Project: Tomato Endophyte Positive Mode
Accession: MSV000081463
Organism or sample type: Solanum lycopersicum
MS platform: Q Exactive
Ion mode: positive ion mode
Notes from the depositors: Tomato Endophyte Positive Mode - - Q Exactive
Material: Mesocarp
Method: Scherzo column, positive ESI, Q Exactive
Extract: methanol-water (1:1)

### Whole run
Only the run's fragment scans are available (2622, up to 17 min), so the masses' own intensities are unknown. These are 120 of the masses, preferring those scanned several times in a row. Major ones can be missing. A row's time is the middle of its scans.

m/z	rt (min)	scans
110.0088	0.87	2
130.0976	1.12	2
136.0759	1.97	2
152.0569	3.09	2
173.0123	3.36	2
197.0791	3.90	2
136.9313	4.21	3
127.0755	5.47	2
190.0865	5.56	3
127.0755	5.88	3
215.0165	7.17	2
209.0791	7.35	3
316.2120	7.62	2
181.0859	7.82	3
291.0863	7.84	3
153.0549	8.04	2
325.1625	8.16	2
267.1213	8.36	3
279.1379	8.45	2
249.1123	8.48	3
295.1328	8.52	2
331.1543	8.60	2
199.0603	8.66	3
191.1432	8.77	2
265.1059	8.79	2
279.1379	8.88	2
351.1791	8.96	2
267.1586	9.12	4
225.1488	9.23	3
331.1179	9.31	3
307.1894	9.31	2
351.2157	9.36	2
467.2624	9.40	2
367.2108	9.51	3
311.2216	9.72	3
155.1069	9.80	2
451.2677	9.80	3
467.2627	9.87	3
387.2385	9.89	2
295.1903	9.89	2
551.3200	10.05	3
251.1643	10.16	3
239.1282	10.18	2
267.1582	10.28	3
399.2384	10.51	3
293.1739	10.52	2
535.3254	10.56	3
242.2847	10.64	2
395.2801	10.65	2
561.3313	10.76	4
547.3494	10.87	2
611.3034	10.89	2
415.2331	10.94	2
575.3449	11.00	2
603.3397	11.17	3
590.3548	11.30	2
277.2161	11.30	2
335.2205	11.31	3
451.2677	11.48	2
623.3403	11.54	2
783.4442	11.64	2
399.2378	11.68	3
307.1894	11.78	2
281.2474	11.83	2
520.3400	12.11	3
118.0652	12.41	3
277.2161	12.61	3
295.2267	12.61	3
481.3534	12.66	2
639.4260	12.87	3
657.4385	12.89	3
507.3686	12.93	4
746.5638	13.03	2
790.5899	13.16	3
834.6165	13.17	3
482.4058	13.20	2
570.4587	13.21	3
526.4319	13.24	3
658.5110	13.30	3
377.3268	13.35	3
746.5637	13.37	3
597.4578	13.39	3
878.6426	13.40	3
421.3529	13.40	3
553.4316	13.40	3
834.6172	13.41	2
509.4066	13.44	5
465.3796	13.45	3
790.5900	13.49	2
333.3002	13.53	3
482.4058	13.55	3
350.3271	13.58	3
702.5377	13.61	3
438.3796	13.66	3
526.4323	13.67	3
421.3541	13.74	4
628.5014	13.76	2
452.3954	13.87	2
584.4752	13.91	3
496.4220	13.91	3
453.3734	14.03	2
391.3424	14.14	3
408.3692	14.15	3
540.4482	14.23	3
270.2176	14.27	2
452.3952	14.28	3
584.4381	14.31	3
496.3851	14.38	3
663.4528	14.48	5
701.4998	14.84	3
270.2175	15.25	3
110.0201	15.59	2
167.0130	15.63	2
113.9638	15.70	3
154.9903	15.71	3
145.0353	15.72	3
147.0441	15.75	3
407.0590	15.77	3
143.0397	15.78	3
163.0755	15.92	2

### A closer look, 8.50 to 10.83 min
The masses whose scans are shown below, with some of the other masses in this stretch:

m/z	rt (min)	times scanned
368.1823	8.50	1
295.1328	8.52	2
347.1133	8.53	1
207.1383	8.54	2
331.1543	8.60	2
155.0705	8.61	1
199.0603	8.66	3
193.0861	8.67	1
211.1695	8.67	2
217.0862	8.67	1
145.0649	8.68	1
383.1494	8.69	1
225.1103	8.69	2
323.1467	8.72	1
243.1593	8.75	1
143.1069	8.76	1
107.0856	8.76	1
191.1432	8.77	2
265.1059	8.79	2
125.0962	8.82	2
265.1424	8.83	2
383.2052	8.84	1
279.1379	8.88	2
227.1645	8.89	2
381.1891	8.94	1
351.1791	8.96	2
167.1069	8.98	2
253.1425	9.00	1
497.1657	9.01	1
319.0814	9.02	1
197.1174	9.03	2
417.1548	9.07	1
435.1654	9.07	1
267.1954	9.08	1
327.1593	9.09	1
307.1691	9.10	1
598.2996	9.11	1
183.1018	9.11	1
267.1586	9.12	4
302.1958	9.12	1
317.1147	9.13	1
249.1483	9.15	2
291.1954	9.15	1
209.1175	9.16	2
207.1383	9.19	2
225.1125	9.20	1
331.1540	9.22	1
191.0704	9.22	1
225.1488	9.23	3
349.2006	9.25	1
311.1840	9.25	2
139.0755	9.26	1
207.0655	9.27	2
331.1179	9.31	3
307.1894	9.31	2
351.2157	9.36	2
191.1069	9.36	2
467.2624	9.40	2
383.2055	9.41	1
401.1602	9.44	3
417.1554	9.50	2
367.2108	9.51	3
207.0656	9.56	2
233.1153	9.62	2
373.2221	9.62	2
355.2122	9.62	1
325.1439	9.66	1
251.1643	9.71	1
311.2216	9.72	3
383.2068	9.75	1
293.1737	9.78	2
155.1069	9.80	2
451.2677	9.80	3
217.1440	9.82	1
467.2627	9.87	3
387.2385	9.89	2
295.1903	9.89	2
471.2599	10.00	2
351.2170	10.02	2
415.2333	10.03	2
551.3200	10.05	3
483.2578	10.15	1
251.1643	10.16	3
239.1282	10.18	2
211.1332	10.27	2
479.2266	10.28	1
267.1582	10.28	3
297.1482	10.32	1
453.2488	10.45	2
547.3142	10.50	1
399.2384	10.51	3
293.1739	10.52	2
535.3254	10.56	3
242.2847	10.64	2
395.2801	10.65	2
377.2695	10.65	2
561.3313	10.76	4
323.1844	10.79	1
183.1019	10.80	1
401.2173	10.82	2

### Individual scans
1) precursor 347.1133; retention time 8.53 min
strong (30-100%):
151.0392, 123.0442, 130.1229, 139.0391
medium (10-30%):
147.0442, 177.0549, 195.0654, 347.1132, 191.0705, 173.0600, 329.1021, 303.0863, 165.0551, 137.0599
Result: Likely formula C18H18O7 ([M+H]+, ion C18H19O7+).
Annotated peaks:
  347.1132 = C18H19O7+ precursor
  329.1021 = C18H17O6+ loss of H2O
  303.0863 = C16H15O6+ loss of C2H4O
  195.0654 = C10H11O4+
  191.0705 = C11H11O3+
  177.0549 = C10H9O3+
  173.0600 = C11H9O2+
  165.0551 = C9H9O3+
  151.0392 = C8H7O3+
  147.0442 = C9H7O2+
  139.0391 = C7H7O3+
  137.0599 = C8H9O2+
  123.0442 = C7H7O2+

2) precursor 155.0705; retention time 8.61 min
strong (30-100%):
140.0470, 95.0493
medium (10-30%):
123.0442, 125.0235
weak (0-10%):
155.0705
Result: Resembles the [M+H]+ spectrum of Syringic acid (COc1cc(C(=O)O)cc(OC)c1O, m/z 199.0601); the precursor differs by -CO2. That gives C8H10O3 ([M+H]+). Treat the relationship as a lead only.
Annotated peaks:
  155.0705 = C8H11O3+ precursor
  140.0470 = C7H8O3+•
  125.0235 = C6H5O3+ loss of C2H6
  123.0442 = C7H7O2+ loss of CH4O
  95.0493 = C6H7O+ loss of C2H4O2

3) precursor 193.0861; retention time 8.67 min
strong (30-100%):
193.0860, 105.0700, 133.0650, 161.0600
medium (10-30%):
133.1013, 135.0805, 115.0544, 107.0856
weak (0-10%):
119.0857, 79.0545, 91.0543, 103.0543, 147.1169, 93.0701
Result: Composition C11H13O3+; not identified further.
Annotated peaks:
  193.0860 = C11H13O3+ precursor
  161.0600 = C10H9O2+ loss of CH4O
  135.0805 = C9H11O+ loss of C2H2O2
  133.0650 = C9H9O+ loss of C2H4O2
  119.0857 = C9H11+ loss of C2H2O3
  115.0544 = C9H7+ loss of C2H6O3
  107.0856 = C8H11+ loss of C3H2O3
  105.0700 = C8H9+ loss of C3H4O3
  103.0543 = C8H7+ loss of C3H6O3
  93.0701 = C7H9+
  91.0543 = C7H7+
  79.0545 = C6H7+

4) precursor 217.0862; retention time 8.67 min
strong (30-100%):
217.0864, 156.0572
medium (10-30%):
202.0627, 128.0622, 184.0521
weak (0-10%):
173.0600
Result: Composition C13H13O3+; not identified further.
Annotated peaks:
  217.0864 = C13H13O3+ precursor
  202.0627 = C12H10O3+•
  184.0521 = C12H8O2+•
  173.0600 = C11H9O2+ loss of C2H4O
  156.0572 = C11H8O+•
  128.0622 = C10H8+•

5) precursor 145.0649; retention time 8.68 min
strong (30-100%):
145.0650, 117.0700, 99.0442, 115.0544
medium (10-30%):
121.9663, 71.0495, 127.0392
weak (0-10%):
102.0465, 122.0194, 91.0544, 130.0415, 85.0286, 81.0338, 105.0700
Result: Composition C10H9O+; not identified further.
Annotated peaks:
  145.0650 = C10H9O+ precursor
  130.0415 = C9H6O+•
  117.0700 = C9H9+ loss of CO
  115.0544 = C9H7+ loss of CH2O
  102.0465 = C8H6+•
  91.0544 = C7H7+ loss of C3H2O
  81.0338 = C5H5O+ loss of C5H4

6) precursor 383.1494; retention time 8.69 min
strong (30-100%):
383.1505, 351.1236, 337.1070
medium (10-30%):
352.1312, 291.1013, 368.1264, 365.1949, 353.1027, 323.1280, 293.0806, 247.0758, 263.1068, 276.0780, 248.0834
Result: Composition C22H23O6+; not identified further.
Annotated peaks:
  383.1505 = C22H23O6+ precursor
  368.1264 = C21H20O6+•
  353.1027 = C20H17O6+ loss of C2H6
  352.1312 = C21H20O5+•
  351.1236 = C21H19O5+ loss of CH4O
  337.1070 = C20H17O5+ loss of C2H6O
  323.1280 = C20H19O4+ loss of C2H4O2
  293.0806 = C18H13O4+ loss of C4H10O2
  291.1013 = C19H15O3+ loss of C3H8O3
  276.0780 = C18H12O3+•
  263.1068 = C18H15O2+
  248.0834 = C17H12O2+•
  247.0758 = C17H11O2+

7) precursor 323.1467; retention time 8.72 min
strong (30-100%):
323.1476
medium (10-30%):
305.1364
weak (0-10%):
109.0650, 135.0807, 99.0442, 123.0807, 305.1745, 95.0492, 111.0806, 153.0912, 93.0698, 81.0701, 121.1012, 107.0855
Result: Likely formula C15H24O6 ([M+Na]+, ion C15H24NaO6+).
Annotated peaks:
  323.1476 = C15H24NaO6+ precursor
  305.1364 = C15H22NaO5+ loss of H2O
  153.0912 = C9H13O2+
  135.0807 = C9H11O+
  123.0807 = C8H11O+
  121.1012 = C9H13+
  111.0806 = C7H11O+
  109.0650 = C7H9O+
  107.0855 = C8H11+
  99.0442 = C5H7O2+
  95.0492 = C6H7O+
  93.0698 = C7H9+
  81.0701 = C6H9+

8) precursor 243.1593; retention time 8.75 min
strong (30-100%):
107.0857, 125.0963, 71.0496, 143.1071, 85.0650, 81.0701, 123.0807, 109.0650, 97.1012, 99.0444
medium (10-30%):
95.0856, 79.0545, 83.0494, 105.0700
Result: Likely formula C13H22O4 ([M+H]+, ion C13H23O4+).
Annotated peaks:
  143.1071 = C8H15O2+
  125.0963 = C8H13O+
  123.0807 = C8H11O+
  109.0650 = C7H9O+
  107.0857 = C8H11+
  105.0700 = C8H9+
  99.0444 = C5H7O2+
  97.1012 = C7H13+
  95.0856 = C7H11+
  85.0650 = C5H9O+
  83.0494 = C5H7O+
  81.0701 = C6H9+
  79.0545 = C6H7+
  71.0496 = C4H7O+

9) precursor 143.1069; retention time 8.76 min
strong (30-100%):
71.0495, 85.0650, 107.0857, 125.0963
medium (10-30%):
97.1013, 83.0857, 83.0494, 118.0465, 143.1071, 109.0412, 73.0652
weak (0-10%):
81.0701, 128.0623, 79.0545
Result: Composition C8H15O2+; not identified further.
Annotated peaks:
  143.1071 = C8H15O2+ precursor
  125.0963 = C8H13O+ loss of H2O
  107.0857 = C8H11+ loss of 2 H2O
  97.1013 = C7H13+ loss of CH2O2
  85.0650 = C5H9O+ loss of C3H6O
  83.0857 = C6H11+ loss of C2H4O2
  83.0494 = C5H7O+ loss of C3H8O
  81.0701 = C6H9+ loss of C2H6O2
  79.0545 = C6H7+
  73.0652 = C4H9O+ loss of C4H6O
  71.0495 = C4H7O+ loss of C4H8O

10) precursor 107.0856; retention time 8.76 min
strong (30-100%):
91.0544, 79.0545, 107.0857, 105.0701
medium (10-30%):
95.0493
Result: Composition C8H11+; not identified further.
Annotated peaks:
  107.0857 = C8H11+ precursor
  91.0544 = C7H7+ loss of CH4
  79.0545 = C6H7+ loss of C2H4

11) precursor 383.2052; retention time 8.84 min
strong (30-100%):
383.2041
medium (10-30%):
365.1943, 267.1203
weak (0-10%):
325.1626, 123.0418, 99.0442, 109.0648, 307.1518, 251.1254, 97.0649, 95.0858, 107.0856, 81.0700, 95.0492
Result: Losses from the precursor: H2O to 365.1943. Ranked ion formulas (unconfirmed): C18H32NaO7+, score 0.54. The first would be C18H32O7 as [M+Na]+. Assuming C18H32NaO7+: assigned ions: 365.1943 C18H30NaO6+, 325.1626 C15H26NaO6+, 307.1518 C15H24NaO5+, 267.1203 C12H20NaO5+, 251.1254 C12H20NaO4+, 123.0418 C5H8NaO2+, 109.0648 C7H9O+, 107.0856 C8H11+, 99.0442 C5H7O2+, 97.0649 C6H9O+, 95.0858 C7H11+, 95.0492 C6H7O+, 81.0700 C6H9+. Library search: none.

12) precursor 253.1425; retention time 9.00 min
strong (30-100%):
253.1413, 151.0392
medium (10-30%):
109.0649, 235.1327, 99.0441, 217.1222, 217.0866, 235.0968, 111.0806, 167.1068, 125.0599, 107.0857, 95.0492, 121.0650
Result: Losses from the precursor: H2O to 235.1327, 2 H2O to 217.1222, C6H10O4 to 107.0857. Ranked ion formulas (unconfirmed): C14H21O4+, score 0.82. The first would be C14H20O4 as [M+H]+. Assuming C14H21O4+: fragment formulas: 235.1327 C14H19O3+, 217.1222 C14H17O2+, 167.1068 C10H15O2+, 151.0392 C8H7O3+, 125.0599 C7H9O2+, 121.0650 C8H9O+, 111.0806 C7H11O+, 109.0649 C7H9O+, 107.0857 C8H11+, 99.0441 C5H7O2+, 95.0492 C6H7O+. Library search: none. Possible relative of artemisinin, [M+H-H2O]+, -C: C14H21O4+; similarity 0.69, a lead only.

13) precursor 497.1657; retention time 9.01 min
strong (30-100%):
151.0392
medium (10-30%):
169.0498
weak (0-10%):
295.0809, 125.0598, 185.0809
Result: [M+H]+ of C23H28O12; a weak lead is COc1cc(C(=O)OCC2OC(Oc3cc(OC)c(OC)c(OC)c3)C(O)C(O)C2O)ccc1O or something close to it.
Annotated peaks:
  295.0809 = C14H15O7+
  185.0809 = C9H13O4+
  169.0498 = C8H9O4+
  151.0392 = C8H7O3+
  125.0598 = C7H9O2+

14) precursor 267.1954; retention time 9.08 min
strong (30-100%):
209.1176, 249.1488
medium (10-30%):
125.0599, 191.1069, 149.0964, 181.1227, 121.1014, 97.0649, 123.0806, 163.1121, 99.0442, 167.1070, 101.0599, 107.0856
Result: Composition C16H27O3+; not identified further.
Annotated peaks:
  209.1176 = C12H17O3+ loss of C4H10
  181.1227 = C11H17O2+ loss of C5H10O
  167.1070 = C10H15O2+
  163.1121 = C11H15O+
  149.0964 = C10H13O+
  125.0599 = C7H9O2+
  123.0806 = C8H11O+
  121.1014 = C9H13+
  107.0856 = C8H11+
  101.0599 = C5H9O2+
  99.0442 = C5H7O2+
  97.0649 = C6H9O+

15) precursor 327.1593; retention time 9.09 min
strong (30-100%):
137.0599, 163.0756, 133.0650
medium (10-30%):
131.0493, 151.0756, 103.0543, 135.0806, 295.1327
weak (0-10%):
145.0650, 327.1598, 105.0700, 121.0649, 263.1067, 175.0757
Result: Composition C20H23O4+; not identified further.
Annotated peaks:
  327.1598 = C20H23O4+ precursor
  295.1327 = C19H19O3+ loss of CH4O
  263.1067 = C18H15O2+
  175.0757 = C11H11O2+
  163.0756 = C10H11O2+
  151.0756 = C9H11O2+
  145.0650 = C10H9O+
  137.0599 = C8H9O2+
  135.0806 = C9H11O+
  133.0650 = C9H9O+
  131.0493 = C9H7O+
  121.0649 = C8H9O+
  105.0700 = C8H9+
  103.0543 = C8H7+

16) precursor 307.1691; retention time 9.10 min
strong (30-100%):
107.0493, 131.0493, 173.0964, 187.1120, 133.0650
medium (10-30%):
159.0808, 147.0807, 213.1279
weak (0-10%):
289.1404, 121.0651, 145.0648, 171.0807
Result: Composition C21H23O2+; not identified further.
Annotated peaks:
  213.1279 = C15H17O+ loss of C6H6O
  187.1120 = C13H15O+
  173.0964 = C12H13O+
  171.0807 = C12H11O+
  159.0808 = C11H11O+
  147.0807 = C10H11O+
  145.0648 = C10H9O+
  133.0650 = C9H9O+
  131.0493 = C9H7O+
  121.0651 = C8H9O+
  107.0493 = C7H7O+

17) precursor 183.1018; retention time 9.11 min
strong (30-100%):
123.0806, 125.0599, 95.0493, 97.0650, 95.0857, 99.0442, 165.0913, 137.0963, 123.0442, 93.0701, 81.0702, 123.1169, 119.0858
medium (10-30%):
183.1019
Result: Composition C10H15O3+; not identified further.
Annotated peaks:
  183.1019 = C10H15O3+ precursor
  165.0913 = C10H13O2+ loss of H2O
  137.0963 = C9H13O+ loss of CH2O2
  125.0599 = C7H9O2+ loss of C3H6O
  123.0806 = C8H11O+ loss of C2H4O2
  123.0442 = C7H7O2+ loss of C3H8O
  119.0858 = C9H11+ loss of CH2O2 + H2O
  99.0442 = C5H7O2+ loss of C5H8O
  97.0650 = C6H9O+ loss of C4H6O2
  95.0857 = C7H11+ loss of C3H4O3
  95.0493 = C6H7O+ loss of C4H8O2
  93.0701 = C7H9+ loss of C3H6O3
  81.0702 = C6H9+

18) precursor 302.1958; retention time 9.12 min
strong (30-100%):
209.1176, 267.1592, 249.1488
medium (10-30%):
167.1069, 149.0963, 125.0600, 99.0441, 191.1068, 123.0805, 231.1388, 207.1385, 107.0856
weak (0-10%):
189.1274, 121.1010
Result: Composition C15H28NO5+; not identified further.
Annotated peaks:
  267.1592 = C15H23O4+ loss of H2O + NH3
  249.1488 = C15H21O3+ loss of 2 H2O + NH3
  231.1388 = C15H19O2+
  209.1176 = C12H17O3+
  207.1385 = C13H19O2+
  191.1068 = C12H15O2+
  189.1274 = C13H17O+
  167.1069 = C10H15O2+
  149.0963 = C10H13O+
  125.0600 = C7H9O2+
  123.0805 = C8H11O+
  121.1010 = C9H13+
  107.0856 = C8H11+
  99.0441 = C5H7O2+

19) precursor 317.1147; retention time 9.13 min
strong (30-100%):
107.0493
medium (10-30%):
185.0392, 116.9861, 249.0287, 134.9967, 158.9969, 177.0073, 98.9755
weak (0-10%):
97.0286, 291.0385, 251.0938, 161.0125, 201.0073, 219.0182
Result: Probably not a sample metabolite as such: calcium adduct ion, CaC12H23NO6+.

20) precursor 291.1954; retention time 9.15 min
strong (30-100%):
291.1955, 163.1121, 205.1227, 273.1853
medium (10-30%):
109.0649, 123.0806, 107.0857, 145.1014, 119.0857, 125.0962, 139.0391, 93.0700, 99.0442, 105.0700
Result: Level 3: related to the [M+H-2H2O]+ ion of Dihydroartemisinin, CC1CCC2C(C)C(O)OC3OC4(C)CCC1C32OO4, with +C3H6 (+42.0470 Da). That gives C18H27O3+. The formula is firmer than the structure.
Annotated peaks:
  291.1955 = C18H27O3+ precursor
  273.1853 = C18H25O2+ loss of H2O
  163.1121 = C11H15O+
  145.1014 = C11H13+
  125.0962 = C8H13O+
  123.0806 = C8H11O+
  119.0857 = C9H11+
  109.0649 = C7H9O+
  107.0857 = C8H11+
  105.0700 = C8H9+
  93.0700 = C7H9+

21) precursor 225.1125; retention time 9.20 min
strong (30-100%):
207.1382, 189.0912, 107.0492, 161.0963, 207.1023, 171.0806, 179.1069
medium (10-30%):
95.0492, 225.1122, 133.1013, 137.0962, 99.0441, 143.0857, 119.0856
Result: Likely formula C12H16O4 ([M+H]+, ion C12H17O4+).
Annotated peaks:
  225.1122 = C12H17O4+ precursor
  207.1023 = C12H15O3+ loss of H2O
  189.0912 = C12H13O2+ loss of 2 H2O
  179.1069 = C11H15O2+ loss of CH2O2
  171.0806 = C12H11O+ loss of 3 H2O
  161.0963 = C11H13O+ loss of CH2O2 + H2O
  143.0857 = C11H11+
  137.0962 = C9H13O+ loss of C3H4O3
  133.1013 = C10H13+ loss of C2H4O4
  119.0856 = C9H11+
  107.0492 = C7H7O+
  99.0441 = C5H7O2+
  95.0492 = C6H7O+

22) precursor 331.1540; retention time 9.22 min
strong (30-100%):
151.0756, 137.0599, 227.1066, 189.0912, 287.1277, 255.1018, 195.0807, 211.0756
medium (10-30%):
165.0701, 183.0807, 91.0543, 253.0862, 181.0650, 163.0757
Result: Composition C19H23O5+; not identified further.
Annotated peaks:
  287.1277 = C17H19O4+ loss of C2H4O
  255.1018 = C16H15O3+ loss of C3H8O2
  253.0862 = C16H13O3+
  227.1066 = C15H15O2+
  211.0756 = C14H11O2+
  195.0807 = C14H11O+
  189.0912 = C12H13O2+
  183.0807 = C13H11O+
  181.0650 = C13H9O+
  165.0701 = C13H9+
  163.0757 = C10H11O2+
  151.0756 = C9H11O2+
  137.0599 = C8H9O2+
  91.0543 = C7H7+

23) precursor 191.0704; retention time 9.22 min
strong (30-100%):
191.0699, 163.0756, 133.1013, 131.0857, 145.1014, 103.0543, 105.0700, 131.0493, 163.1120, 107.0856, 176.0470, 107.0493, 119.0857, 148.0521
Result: Composition C11H11O3+; not identified further.
Annotated peaks:
  191.0699 = C11H11O3+ precursor
  176.0470 = C10H8O3+•
  163.0756 = C10H11O2+ loss of CO
  148.0521 = C9H8O2+•
  131.0493 = C9H7O+ loss of C2H4O2
  119.0857 = C9H11+ loss of C2O3
  107.0856 = C8H11+ loss of C3O3
  107.0493 = C7H7O+ loss of C4H4O2
  105.0700 = C8H9+ loss of C3H2O3
  103.0543 = C8H7+ loss of C3H4O3

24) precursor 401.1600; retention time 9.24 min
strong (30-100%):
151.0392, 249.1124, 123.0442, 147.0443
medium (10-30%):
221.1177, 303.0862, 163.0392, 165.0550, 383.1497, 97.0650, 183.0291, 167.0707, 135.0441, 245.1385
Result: Composition C22H25O7+; not identified further.
Annotated peaks:
  383.1497 = C22H23O6+ loss of H2O
  303.0862 = C16H15O6+ loss of C6H10O
  249.1124 = C14H17O4+
  221.1177 = C13H17O3+
  183.0291 = C8H7O5+
  167.0707 = C9H11O3+
  165.0550 = C9H9O3+
  163.0392 = C9H7O3+
  151.0392 = C8H7O3+
  147.0443 = C9H7O2+
  135.0441 = C8H7O2+
  123.0442 = C7H7O2+
  97.0650 = C6H9O+

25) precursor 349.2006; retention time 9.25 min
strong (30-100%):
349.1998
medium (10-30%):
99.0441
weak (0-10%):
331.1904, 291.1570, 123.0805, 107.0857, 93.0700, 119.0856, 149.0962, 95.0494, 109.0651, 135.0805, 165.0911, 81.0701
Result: Composition C20H29O5+; not identified further.
Annotated peaks:
  349.1998 = C20H29O5+ precursor
  331.1904 = C20H27O4+ loss of H2O
  165.0911 = C10H13O2+
  149.0962 = C10H13O+
  135.0805 = C9H11O+
  123.0805 = C8H11O+
  119.0856 = C9H11+
  109.0651 = C7H9O+
  107.0857 = C8H11+
  99.0441 = C5H7O2+
  95.0494 = C6H7O+
  93.0700 = C7H9+
  81.0701 = C6H9+

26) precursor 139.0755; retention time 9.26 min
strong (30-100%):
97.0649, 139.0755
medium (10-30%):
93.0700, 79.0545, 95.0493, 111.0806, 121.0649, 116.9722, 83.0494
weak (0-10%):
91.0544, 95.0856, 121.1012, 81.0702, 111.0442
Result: Composition C8H11O2+; not identified further.
Annotated peaks:
  139.0755 = C8H11O2+ precursor
  121.0649 = C8H9O+ loss of H2O
  111.0806 = C7H11O+ loss of CO
  111.0442 = C6H7O2+ loss of C2H4
  97.0649 = C6H9O+ loss of C2H2O
  95.0856 = C7H11+ loss of CO2
  95.0493 = C6H7O+ loss of C2H4O
  93.0700 = C7H9+ loss of CH2O2
  91.0544 = C7H7+ loss of CH4O2
  83.0494 = C5H7O+ loss of C3H4O
  81.0702 = C6H9+ loss of C2H2O2
  79.0545 = C6H7+ loss of C2H4O2

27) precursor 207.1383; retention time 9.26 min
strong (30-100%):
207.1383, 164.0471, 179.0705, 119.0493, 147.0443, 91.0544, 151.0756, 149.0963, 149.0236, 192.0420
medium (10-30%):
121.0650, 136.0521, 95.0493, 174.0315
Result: Composition C13H19O2+; not identified further.
Annotated peaks:
  207.1383 = C13H19O2+ precursor
  151.0756 = C9H11O2+ loss of C4H8
  149.0963 = C10H13O+ loss of C3H6O
  136.0521 = C8H8O2+•
  121.0650 = C8H9O+ loss of C5H10O
  119.0493 = C8H7O+ loss of C5H12O
  95.0493 = C6H7O+
  91.0544 = C7H7+

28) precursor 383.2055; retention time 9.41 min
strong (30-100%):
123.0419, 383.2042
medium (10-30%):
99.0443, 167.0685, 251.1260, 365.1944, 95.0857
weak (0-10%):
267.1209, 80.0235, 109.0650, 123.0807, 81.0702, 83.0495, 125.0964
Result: Best ion formula, uncertain: C18H32NaO7+.
Annotated peaks:
  383.2042 = C18H32NaO7+ precursor
  365.1944 = C18H30NaO6+ loss of H2O
  267.1209 = C12H20NaO5+
  251.1260 = C12H20NaO4+
  167.0685 = C7H12NaO3+
  125.0964 = C8H13O+
  123.0807 = C8H11O+
  123.0419 = C5H8NaO2+
  109.0650 = C7H9O+
  99.0443 = C5H7O2+
  95.0857 = C7H11+
  83.0495 = C5H7O+
  81.0702 = C6H9+

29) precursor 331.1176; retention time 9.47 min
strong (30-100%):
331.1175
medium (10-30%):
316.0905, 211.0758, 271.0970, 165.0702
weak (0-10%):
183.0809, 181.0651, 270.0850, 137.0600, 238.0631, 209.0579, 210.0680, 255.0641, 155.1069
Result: Likely formula C18H18O6 ([M+H]+, ion C18H19O6+). A better scan would help confirm this.
Annotated peaks:
  331.1175 = C18H19O6+ precursor
  271.0970 = C16H15O4+ loss of C2H4O2
  238.0631 = C15H10O3+•
  211.0758 = C14H11O2+
  210.0680 = C14H10O2+•
  183.0809 = C13H11O+
  181.0651 = C13H9O+
  165.0702 = C13H9+
  137.0600 = C8H9O2+

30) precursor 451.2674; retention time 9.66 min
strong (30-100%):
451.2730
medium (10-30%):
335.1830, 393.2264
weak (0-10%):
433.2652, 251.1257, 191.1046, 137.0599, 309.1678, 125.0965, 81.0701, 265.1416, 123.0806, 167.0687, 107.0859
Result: Low-mass fragments fit 125.0965 C8H13O+, 123.0806 C8H11O+, 107.0859 C8H11+, 81.0701 C6H9+. No confident formula. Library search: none.

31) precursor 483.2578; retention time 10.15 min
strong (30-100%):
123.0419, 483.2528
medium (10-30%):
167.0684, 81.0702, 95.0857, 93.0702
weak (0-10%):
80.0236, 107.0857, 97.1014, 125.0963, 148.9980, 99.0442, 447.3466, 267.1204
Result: Low-mass fragments fit 125.0963 C8H13O+, 107.0857 C8H11+, 99.0442 C5H7O2+, 97.1014 C7H13+, 95.0857 C7H11+, 93.0702 C7H9+, 81.0702 C6H9+. No confident formula. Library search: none.

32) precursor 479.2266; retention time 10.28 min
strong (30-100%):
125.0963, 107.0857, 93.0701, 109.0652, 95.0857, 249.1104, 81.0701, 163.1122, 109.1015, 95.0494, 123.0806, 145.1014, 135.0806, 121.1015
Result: Low-mass fragments fit 163.1122 C11H15O+, 145.1014 C11H13+, 135.0806 C9H11O+, 125.0963 C8H13O+, 123.0806 C8H11O+, 121.1015 C9H13+, 109.1015 C8H13+, 109.0652 C7H9O+, 107.0857 C8H11+, 95.0857 C7H11+, 95.0494 C6H7O+, 93.0701 C7H9+, 81.0701 C6H9+. Ranked ion formulas (unconfirmed): C25H35O9+, score 0.35. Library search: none.

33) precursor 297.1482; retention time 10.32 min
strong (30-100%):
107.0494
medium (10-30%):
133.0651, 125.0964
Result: Composition C19H21O3+; not identified further. A better scan would help confirm this.
Annotated peaks:
  133.0651 = C9H9O+
  125.0964 = C8H13O+
  107.0494 = C7H7O+

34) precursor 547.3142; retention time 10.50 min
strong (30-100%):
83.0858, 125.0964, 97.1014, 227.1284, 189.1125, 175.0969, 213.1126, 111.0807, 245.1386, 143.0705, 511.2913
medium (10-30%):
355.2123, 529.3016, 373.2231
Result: Best ion formula, uncertain: C27H47O11+.
Annotated peaks:
  529.3016 = C27H45O10+ loss of H2O
  511.2913 = C27H43O9+ loss of 2 H2O
  373.2231 = C19H33O7+
  355.2123 = C19H31O6+
  245.1386 = C12H21O5+
  227.1284 = C12H19O4+
  213.1126 = C11H17O4+
  189.1125 = C9H17O4+
  175.0969 = C8H15O4+
  143.0705 = C7H11O3+
  125.0964 = C8H13O+
  111.0807 = C7H11O+
  97.1014 = C7H13+
  83.0858 = C6H11+

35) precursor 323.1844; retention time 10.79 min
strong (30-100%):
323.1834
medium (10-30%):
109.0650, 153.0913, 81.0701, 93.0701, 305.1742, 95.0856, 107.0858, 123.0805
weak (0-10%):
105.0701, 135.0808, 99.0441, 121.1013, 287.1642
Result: Losses from the precursor: H2O to 305.1742, 2 H2O to 287.1642. Ranked ion formulas (unconfirmed): C18H27O5+, score 0.90. Assuming C18H27O5+: peaks explained: 305.1742 C18H25O4+, 287.1642 C18H23O3+, 153.0913 C9H13O2+, 135.0808 C9H11O+, 123.0805 C8H11O+, 121.1013 C9H13+, 109.0650 C7H9O+, 107.0858 C8H11+, 105.0701 C8H9+, 99.0441 C5H7O2+, 95.0856 C7H11+, 93.0701 C7H9+, 81.0701 C6H9+. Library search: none. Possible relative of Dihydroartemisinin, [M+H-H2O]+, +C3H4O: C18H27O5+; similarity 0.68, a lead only.

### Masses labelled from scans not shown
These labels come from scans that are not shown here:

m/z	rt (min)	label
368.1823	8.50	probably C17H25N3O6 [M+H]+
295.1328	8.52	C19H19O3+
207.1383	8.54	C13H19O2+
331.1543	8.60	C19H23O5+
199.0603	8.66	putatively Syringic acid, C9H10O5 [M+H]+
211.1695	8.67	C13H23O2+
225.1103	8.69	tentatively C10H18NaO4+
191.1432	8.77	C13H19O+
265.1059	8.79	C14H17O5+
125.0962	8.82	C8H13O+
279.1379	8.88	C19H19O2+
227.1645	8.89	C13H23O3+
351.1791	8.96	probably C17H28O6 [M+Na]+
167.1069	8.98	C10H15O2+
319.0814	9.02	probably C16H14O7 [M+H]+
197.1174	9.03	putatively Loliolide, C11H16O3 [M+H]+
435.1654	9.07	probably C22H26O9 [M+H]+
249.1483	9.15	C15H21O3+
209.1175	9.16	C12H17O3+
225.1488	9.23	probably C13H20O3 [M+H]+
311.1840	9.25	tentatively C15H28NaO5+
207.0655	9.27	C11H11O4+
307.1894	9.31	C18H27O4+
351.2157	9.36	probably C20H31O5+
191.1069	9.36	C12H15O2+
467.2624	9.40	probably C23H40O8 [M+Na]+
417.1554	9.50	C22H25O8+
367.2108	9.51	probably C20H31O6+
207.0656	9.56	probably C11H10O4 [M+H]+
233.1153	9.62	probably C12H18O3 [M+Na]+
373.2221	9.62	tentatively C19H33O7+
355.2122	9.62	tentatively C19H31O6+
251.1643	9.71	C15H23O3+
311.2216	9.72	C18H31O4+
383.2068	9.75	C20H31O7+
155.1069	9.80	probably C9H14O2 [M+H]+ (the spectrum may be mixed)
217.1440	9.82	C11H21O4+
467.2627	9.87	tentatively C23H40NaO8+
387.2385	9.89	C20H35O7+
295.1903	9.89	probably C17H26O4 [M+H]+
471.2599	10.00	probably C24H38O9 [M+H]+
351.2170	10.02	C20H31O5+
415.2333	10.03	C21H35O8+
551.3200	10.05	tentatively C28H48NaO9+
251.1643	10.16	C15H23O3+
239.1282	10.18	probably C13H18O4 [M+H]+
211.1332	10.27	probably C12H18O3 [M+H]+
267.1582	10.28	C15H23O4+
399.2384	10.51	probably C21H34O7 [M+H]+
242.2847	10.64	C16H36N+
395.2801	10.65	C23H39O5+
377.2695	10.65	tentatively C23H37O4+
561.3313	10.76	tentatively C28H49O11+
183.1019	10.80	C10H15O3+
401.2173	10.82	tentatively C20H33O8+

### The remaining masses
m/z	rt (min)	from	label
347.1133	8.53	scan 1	probably C18H18O7 [M+H]+
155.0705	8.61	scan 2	probably C8H10O3 [M+H]+
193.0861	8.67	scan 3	C11H13O3+
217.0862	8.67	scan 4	C13H13O3+
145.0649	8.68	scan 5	C10H9O+
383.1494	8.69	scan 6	C22H23O6+
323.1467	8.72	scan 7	probably C15H24O6 [M+Na]+
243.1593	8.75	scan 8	probably C13H22O4 [M+H]+
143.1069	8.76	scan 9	C8H15O2+
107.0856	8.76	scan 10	C8H11+
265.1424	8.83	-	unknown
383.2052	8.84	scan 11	unknown
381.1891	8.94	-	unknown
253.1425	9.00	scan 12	unknown
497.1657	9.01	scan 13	tentatively COc1cc(C(=O)OCC2OC(Oc3cc(OC)c(OC)c(OC)c3)C(O)C(O)C2O)ccc1O or an isomer, C23H28O12 [M+H]+
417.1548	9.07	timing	probably [M+H-H2O]+ of the molecule that gives 435.1654 (C22H26O9)
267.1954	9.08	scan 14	C16H27O3+
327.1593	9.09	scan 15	C20H23O4+
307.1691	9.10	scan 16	C21H23O2+
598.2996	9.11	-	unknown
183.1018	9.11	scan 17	C10H15O3+
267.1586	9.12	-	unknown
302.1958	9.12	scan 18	C15H28NO5+
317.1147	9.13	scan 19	probably a calcium adduct ion
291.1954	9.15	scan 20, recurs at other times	C18H27O3+ (perhaps background, or a peak's tail)
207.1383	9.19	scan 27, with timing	probably [M+H-H2O]+ of the molecule that gives 225.1488 (C13H20O3)
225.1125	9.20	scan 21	probably C12H16O4 [M+H]+
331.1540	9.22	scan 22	C19H23O5+
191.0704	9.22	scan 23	C11H11O3+
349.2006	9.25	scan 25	C20H29O5+
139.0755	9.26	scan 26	C8H11O2+
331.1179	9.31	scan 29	probably C18H18O6 [M+H]+
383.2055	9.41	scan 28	tentatively C18H32NaO7+
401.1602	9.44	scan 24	C22H25O7+
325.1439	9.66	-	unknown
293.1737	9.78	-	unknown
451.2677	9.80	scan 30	unknown
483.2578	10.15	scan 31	unknown
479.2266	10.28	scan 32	unknown
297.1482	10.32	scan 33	probably C19H21O3+
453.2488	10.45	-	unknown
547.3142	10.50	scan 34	tentatively C27H47O11+
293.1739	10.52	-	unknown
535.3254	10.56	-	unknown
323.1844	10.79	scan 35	unknown

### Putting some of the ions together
- At 9.07 min, 2 masses probably come from one molecule, C22H26O9: 435.1654 [M+H]+ and 417.1548 [M+H-H2O]+.
- At 9.23 min, 2 masses probably come from one molecule, C13H20O3: 225.1488 [M+H]+ and 207.1383 [M+H-H2O]+.